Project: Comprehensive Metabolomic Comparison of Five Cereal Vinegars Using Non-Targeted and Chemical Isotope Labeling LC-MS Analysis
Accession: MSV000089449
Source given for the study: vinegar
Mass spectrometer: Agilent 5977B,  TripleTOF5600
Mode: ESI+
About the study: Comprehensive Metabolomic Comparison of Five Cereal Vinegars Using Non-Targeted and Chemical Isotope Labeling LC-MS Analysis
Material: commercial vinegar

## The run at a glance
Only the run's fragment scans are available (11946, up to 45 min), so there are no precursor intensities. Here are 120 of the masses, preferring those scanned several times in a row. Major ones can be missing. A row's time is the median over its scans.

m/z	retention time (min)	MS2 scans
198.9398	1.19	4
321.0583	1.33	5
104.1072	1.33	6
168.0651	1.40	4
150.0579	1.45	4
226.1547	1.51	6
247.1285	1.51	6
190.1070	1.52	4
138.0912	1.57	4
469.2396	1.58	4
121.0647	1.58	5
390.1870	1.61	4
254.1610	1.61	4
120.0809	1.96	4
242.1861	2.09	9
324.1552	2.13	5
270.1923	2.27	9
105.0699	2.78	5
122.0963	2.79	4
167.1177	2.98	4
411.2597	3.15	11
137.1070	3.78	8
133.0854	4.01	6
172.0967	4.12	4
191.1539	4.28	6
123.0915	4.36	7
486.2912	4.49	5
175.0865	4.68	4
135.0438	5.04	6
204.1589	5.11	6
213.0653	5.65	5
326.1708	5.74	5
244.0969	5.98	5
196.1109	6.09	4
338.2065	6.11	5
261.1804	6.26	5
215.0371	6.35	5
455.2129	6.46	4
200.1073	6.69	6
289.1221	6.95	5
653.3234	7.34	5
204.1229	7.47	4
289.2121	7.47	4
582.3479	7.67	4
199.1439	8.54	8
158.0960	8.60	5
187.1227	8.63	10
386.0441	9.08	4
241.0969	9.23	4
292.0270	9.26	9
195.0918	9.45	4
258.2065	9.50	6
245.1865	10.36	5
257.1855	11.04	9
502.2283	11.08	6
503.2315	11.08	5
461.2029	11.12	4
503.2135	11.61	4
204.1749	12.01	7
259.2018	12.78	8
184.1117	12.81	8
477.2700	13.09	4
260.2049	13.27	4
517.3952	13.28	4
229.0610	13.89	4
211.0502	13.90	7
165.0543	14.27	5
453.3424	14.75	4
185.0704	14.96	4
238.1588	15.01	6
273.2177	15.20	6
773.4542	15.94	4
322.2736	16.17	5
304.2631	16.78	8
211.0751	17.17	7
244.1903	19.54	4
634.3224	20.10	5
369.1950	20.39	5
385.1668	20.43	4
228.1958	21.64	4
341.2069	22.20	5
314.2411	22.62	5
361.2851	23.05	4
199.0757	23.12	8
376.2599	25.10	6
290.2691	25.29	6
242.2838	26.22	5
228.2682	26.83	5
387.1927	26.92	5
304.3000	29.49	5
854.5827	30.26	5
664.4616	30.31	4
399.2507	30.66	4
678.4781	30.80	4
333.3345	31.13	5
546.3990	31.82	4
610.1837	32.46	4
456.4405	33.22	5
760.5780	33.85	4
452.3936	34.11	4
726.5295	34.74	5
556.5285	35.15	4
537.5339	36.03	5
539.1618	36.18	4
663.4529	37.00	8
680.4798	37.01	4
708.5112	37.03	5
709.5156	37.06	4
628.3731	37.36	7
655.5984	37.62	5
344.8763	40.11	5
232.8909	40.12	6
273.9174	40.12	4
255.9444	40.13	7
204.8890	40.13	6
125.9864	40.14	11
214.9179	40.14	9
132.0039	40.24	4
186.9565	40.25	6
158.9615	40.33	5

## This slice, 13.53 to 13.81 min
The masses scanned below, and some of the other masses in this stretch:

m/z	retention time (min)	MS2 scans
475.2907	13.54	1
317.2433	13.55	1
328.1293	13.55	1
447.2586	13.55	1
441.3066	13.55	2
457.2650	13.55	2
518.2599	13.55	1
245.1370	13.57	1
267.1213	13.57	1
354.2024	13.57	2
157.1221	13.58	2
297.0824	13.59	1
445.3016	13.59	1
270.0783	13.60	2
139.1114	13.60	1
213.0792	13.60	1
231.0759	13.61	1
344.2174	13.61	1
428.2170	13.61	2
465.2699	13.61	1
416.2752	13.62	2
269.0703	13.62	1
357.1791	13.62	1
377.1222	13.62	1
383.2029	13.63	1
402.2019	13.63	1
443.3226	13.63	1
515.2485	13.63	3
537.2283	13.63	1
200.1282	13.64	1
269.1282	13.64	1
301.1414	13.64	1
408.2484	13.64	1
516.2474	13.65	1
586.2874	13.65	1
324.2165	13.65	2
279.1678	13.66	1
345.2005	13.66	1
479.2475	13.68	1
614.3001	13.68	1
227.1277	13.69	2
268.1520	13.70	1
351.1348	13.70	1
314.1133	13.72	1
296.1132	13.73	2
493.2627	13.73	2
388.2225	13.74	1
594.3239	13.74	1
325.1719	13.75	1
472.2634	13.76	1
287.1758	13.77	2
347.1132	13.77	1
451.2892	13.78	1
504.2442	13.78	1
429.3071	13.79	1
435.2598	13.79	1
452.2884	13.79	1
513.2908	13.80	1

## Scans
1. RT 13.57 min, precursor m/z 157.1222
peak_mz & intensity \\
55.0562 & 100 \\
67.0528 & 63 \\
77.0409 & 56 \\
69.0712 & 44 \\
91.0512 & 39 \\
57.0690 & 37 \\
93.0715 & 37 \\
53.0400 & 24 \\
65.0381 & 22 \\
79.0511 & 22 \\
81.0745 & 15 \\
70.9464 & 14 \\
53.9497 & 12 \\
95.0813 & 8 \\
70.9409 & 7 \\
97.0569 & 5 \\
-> The ion is C9H17O2+. A better scan would help confirm this. Some main peaks are unassigned, so the spectrum may be mixed.

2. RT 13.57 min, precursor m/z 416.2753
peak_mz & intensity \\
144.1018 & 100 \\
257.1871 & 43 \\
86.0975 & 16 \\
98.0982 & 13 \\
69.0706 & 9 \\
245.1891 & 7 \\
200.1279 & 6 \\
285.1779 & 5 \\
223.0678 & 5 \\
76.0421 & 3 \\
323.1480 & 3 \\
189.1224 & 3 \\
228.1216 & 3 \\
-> Ion formula probably C20H38N3O6+.
Peak formulas, by exact mass: 69.0706 C5H9+; 86.0975 C5H12N+; 144.1018 C7H14NO2+; 200.1279 C10H18NO3+; 245.1891 C17H25O+; 257.1871 C13H25N2O3+ (loss of C7H13NO3)

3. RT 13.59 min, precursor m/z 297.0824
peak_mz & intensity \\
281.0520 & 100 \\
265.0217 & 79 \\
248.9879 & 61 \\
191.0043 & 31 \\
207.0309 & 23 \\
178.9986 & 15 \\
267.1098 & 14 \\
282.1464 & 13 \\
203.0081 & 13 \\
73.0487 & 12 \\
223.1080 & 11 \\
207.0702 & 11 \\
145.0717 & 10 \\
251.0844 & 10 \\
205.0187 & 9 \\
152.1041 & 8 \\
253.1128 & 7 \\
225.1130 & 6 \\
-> Likely siloxane background ion.

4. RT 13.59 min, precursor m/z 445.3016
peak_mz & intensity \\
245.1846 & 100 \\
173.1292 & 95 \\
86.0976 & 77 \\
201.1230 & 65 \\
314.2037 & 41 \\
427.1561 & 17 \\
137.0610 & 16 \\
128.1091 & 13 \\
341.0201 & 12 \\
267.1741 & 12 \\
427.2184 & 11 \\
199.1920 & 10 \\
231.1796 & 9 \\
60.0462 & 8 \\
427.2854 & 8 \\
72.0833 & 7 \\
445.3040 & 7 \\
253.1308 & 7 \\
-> Small ions: 137.0610 C8H9O2+, 86.0976 C5H12N+. Commonly read as 86.0976 (leucine or isoleucine immonium), though other structures fit. No formula scored well. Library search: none.

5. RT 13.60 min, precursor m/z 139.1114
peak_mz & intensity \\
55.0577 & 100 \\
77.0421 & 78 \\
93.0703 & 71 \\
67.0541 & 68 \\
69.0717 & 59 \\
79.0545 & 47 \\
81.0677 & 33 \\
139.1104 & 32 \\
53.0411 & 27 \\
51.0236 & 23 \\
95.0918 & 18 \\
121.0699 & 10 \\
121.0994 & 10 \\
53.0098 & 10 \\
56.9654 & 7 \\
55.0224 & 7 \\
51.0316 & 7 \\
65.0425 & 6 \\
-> The ion is C9H15O+. Some main peaks are unassigned, so the spectrum may be mixed.

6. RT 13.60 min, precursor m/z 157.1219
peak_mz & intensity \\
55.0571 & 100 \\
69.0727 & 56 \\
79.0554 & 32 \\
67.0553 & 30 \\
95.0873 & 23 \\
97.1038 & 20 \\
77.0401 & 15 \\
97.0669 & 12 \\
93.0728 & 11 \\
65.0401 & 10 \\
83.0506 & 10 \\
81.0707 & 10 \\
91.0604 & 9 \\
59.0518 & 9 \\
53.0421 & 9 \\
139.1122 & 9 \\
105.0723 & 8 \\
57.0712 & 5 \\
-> The ion is C9H17O2+. A better scan would help confirm this. Some main peaks are unassigned, so the spectrum may be mixed.

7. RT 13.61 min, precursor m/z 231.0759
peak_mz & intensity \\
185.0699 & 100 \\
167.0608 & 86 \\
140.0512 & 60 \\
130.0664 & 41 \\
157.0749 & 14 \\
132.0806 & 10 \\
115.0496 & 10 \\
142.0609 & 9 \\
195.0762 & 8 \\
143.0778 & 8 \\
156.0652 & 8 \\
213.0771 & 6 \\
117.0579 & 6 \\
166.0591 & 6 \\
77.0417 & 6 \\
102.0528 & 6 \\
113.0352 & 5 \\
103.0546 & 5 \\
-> Ion formula probably C12H11N2O3+. This spectrum alone may not be enough to confirm it.

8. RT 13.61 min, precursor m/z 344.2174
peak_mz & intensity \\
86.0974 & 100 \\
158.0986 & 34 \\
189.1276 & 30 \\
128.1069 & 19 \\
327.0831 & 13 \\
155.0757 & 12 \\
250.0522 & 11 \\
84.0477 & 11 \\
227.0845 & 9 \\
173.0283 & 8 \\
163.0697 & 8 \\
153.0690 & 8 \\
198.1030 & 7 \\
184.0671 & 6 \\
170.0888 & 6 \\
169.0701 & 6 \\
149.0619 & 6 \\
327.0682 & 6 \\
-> Small ions: 86.0974 C5H12N+. Commonly read as 86.0974 (leucine or isoleucine immonium), though other structures fit. No formula scored well. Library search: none.

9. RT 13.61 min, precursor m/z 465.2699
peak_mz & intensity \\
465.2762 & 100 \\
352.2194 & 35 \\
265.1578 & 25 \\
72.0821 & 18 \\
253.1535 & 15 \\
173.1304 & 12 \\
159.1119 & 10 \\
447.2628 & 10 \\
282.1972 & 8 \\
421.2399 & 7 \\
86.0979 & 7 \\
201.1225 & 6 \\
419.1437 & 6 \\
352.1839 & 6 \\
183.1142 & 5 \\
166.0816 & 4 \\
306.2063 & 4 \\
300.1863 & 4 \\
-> Precursor loses H2O to 447.2628. Small ions: 72.0821 C4H10N+. No formula scored well. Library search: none.

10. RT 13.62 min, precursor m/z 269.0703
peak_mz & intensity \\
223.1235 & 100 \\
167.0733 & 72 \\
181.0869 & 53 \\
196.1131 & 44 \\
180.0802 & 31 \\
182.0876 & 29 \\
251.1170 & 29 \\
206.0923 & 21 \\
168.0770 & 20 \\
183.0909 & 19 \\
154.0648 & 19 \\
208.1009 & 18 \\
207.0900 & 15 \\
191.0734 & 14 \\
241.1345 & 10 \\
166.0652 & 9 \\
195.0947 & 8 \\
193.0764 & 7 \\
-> Reads as calcium adduct ion (CaC8H20NO4Cl+).

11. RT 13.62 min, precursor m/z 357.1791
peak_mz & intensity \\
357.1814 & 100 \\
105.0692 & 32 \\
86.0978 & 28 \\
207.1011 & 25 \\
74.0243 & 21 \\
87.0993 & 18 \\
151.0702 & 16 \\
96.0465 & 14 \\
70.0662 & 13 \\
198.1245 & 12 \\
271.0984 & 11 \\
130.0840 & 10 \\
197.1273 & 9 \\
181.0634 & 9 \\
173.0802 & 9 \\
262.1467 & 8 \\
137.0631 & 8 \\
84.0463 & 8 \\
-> Small ions: 86.0978 C5H12N+, 74.0243 C2H4NO2+, 70.0662 C4H8N+. Commonly read as 86.0978 (leucine or isoleucine immonium), 70.0662 (proline immonium), though other structures fit. No formula scored well. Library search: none.

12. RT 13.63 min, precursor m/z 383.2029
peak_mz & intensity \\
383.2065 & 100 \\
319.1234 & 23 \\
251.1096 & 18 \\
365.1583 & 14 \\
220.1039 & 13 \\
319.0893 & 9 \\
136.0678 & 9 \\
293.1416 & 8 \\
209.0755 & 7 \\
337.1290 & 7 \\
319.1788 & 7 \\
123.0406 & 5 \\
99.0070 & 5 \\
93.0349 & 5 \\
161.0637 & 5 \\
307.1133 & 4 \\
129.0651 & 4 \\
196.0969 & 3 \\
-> No formula scored well. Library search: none.

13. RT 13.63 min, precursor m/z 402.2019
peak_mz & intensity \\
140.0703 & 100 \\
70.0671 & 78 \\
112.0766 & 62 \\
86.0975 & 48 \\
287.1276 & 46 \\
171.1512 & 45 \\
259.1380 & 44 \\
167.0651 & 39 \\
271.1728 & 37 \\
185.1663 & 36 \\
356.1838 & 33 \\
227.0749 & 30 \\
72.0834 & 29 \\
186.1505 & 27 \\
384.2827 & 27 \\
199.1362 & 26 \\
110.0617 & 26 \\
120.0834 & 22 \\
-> Small ions: 112.0766 C6H10NO+, 86.0975 C5H12N+. Commonly read as 86.0975 (leucine or isoleucine immonium), though other structures fit. No formula scored well. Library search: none.

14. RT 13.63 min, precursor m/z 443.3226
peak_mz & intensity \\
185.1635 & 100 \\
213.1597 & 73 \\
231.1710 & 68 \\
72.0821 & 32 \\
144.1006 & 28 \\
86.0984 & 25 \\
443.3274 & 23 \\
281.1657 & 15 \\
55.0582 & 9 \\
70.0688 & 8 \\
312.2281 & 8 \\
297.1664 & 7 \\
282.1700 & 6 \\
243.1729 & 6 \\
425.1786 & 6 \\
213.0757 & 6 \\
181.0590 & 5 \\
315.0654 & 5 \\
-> Likely formula C22H42N4O5 ([M+H]+, ion C22H43N4O5+). Likely class: Polypeptides.
Peak formulas, by exact mass: 72.0821 C4H10N+; 213.0757 C10H13O5+; 213.1597 C11H21N2O2+; 231.1710 C11H23N2O3+; 312.2281 C16H30N3O3+ (loss of C6H13NO2); 443.3274 precursor
Structure candidates for C22H42N4O5 [M+H]+, most likely first: 11% CC(C)CC(NC(=O)C(NC(=O)C(CC(C)C)NC(=O)C(N)C(C)C)C(C)C)C(=O)O; 89% none of these

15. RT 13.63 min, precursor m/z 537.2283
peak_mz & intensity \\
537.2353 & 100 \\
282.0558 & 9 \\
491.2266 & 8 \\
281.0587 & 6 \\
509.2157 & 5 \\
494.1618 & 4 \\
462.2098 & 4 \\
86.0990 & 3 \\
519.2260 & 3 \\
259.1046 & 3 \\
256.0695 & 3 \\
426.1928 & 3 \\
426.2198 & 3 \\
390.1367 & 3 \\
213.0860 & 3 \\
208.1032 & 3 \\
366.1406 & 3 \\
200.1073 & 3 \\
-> Precursor loses CH2O2 to 491.2266. No formula scored well. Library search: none.

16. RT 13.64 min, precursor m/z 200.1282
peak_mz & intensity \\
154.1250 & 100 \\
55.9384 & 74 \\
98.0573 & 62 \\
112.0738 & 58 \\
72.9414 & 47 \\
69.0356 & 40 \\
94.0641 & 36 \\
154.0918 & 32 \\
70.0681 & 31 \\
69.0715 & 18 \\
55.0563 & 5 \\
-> The ion is C10H18NO3+. Some main peaks are unassigned, so the spectrum may be mixed.

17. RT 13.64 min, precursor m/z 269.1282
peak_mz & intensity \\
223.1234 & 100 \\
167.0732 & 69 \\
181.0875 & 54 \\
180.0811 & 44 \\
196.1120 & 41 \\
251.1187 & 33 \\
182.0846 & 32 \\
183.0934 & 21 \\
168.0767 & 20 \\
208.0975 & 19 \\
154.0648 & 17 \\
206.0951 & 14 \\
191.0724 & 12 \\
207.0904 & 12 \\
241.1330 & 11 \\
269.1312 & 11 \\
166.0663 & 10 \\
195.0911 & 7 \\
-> Likely formula C16H16N2O2 ([M+H]+, ion C16H17N2O2+).
Peak formulas, by exact mass: 154.0648 C11H8N+ (loss of C5H9NO2); 166.0663 C12H8N+ (loss of C4H9NO2); 167.0732 C12H9N+•; 180.0811 C13H10N+ (loss of C3H7NO2); 182.0846 C12H10N2+•; 183.0934 C12H11N2+ (loss of C4H6O2); 191.0724 C14H9N+•; 195.0911 C13H11N2+ (loss of C3H6O2); 196.1120 C14H14N+ (loss of C2H3NO2); 223.1234 C15H15N2+ (loss of CH2O2); 241.1330 C15H17N2O+ (loss of CO); 251.1187 C16H15N2O+ (loss of H2O); 269.1312 precursor

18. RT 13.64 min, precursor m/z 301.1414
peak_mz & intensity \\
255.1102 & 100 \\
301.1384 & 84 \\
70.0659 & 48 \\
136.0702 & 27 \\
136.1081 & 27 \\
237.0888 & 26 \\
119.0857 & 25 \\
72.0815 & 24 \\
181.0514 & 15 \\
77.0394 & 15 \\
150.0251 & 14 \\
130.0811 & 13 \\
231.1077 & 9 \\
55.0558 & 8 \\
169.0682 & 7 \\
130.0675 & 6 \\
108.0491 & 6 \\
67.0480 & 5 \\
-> Small ions: 119.0857 C9H11+, 77.0394 C6H5+, 72.0815 C4H10N+, 70.0659 C4H8N+. Commonly read as 70.0659 (proline immonium), though other structures fit. No formula scored well. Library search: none.

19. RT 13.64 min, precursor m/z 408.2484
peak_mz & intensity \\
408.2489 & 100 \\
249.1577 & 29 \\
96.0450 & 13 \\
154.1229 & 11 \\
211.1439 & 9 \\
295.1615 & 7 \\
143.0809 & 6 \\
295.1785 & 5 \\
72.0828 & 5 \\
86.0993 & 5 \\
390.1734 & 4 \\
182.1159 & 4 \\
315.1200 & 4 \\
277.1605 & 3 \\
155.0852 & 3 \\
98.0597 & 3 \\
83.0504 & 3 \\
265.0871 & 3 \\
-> Likely formula C21H33N3O5 ([M+H]+, ion C21H34N3O5+).
Peak formulas, by exact mass: 83.0504 C5H7O+; 96.0450 C5H6NO+; 98.0597 C5H8NO+; 143.0809 C6H11N2O2+; 154.1229 C9H16NO+; 155.0852 C12H11+; 211.1439 C11H19N2O2+ (loss of C10H15NO3); 277.1605 C20H21O+; 295.1785 C16H25NO4+•; 408.2489 precursor

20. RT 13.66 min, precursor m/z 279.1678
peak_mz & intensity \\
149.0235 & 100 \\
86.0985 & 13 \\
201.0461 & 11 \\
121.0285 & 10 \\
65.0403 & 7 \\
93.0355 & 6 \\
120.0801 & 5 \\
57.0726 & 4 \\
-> No formula scored well. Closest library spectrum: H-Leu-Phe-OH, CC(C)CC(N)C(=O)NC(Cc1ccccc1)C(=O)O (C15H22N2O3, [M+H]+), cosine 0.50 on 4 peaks; too weak to name it.

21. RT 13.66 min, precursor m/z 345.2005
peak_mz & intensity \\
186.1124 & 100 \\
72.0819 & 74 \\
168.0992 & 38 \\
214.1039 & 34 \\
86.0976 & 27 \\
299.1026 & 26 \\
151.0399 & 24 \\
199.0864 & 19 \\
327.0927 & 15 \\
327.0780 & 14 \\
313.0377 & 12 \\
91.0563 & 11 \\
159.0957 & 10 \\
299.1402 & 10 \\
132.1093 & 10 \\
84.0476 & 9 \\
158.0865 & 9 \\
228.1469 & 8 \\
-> Ion formula probably C16H29N2O6+.
Peak formulas, by exact mass: 72.0819 C4H10N+; 86.0976 C5H12N+; 151.0399 C8H7O3+; 186.1124 C9H16NO3+ (loss of C7H13NO3)

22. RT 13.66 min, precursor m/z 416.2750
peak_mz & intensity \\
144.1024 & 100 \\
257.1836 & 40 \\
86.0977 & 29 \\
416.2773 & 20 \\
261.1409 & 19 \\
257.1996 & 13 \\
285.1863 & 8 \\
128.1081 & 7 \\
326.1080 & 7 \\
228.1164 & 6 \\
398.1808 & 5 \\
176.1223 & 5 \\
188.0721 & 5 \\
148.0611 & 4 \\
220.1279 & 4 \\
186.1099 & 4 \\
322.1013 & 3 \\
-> Likely formula C20H37N3O6 ([M+H]+, ion C20H38N3O6+).
Peak formulas, by exact mass: 86.0977 C5H12N+; 128.1081 C7H14NO+; 144.1024 C7H14NO2+; 148.0611 C5H10NO4+; 188.0721 C11H10NO2+; 285.1863 C19H25O2+; 416.2773 precursor

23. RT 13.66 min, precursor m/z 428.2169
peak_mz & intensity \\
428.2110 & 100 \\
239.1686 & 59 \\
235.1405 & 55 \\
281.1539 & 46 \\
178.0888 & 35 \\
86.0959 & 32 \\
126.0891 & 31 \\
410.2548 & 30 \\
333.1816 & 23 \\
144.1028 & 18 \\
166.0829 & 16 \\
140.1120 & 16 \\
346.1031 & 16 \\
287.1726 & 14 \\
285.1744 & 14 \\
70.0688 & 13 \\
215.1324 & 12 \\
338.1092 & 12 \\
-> Small ions: 144.1028 C7H14NO2+, 86.0959 C5H12N+. Commonly read as 86.0959 (leucine or isoleucine immonium), though other structures fit. No formula scored well. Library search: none.

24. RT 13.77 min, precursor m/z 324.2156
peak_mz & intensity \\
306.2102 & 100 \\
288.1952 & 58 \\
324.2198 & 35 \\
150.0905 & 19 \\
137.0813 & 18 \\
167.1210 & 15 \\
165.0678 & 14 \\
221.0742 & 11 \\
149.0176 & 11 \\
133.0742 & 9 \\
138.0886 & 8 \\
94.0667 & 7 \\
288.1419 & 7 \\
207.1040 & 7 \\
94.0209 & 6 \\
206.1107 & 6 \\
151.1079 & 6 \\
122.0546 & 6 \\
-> Likely formula C18H29NO4 ([M+H]+, ion C18H30NO4+). Some main peaks are unassigned, so the spectrum may be mixed.

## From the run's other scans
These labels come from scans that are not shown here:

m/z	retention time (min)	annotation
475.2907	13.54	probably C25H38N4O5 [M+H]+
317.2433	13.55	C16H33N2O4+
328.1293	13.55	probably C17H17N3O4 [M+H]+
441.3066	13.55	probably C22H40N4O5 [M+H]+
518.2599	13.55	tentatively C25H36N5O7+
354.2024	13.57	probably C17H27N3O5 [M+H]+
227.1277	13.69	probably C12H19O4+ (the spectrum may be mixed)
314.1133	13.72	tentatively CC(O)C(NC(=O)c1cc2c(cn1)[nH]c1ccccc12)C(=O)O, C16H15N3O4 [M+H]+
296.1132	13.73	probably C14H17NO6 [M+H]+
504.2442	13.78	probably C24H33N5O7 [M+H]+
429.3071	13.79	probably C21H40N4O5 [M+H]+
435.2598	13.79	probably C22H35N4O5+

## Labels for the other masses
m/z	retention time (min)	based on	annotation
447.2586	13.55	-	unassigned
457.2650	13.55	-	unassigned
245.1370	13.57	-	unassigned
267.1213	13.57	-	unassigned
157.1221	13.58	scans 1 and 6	probably C9H17O2+ (the spectrum may be mixed)
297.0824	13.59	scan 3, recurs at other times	probably a siloxane background ion (perhaps background, or a peak's tail)
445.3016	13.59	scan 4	unassigned
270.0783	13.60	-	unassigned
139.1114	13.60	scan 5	probably C9H15O+ (the spectrum may be mixed)
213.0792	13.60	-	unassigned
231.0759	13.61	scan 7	tentatively C12H11N2O3+
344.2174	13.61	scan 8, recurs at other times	unassigned (perhaps background, or a peak's tail)
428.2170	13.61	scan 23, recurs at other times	unassigned (perhaps background, or a peak's tail)
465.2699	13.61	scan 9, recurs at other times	unassigned (perhaps background, or a peak's tail)
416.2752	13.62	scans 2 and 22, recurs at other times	probably C20H37N3O6 [M+H]+ (perhaps background, or a peak's tail)
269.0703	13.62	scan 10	probably a calcium adduct ion
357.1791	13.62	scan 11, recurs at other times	unassigned (perhaps background, or a peak's tail)
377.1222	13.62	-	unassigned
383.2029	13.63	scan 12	unassigned
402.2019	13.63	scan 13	unassigned
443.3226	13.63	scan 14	probably C22H42N4O5 [M+H]+
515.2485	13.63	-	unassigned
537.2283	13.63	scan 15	unassigned
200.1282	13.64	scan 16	probably C10H18NO3+ (the spectrum may be mixed)
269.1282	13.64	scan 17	probably C16H16N2O2 [M+H]+
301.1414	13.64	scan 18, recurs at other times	unassigned (perhaps background, or a peak's tail)
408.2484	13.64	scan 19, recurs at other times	probably C21H33N3O5 [M+H]+ (perhaps background, or a peak's tail)
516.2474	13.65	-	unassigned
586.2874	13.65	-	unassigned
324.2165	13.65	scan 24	probably C18H29NO4 [M+H]+ (the spectrum may be mixed)
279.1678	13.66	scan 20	unassigned
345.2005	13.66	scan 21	tentatively C16H29N2O6+
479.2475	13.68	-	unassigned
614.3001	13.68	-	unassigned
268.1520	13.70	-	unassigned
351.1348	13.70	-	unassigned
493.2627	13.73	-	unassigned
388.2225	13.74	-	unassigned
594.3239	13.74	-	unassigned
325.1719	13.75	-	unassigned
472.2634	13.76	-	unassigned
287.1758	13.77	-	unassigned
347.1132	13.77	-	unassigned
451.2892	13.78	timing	probably [M+Na]+ of the molecule that gives 429.3071 (C21H40N4O5)
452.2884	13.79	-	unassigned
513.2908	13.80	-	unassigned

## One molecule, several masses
- At 13.79 min, 2 masses probably come from one molecule, C21H40N4O5: 429.3071 [M+H]+ and 451.2892 [M+Na]+.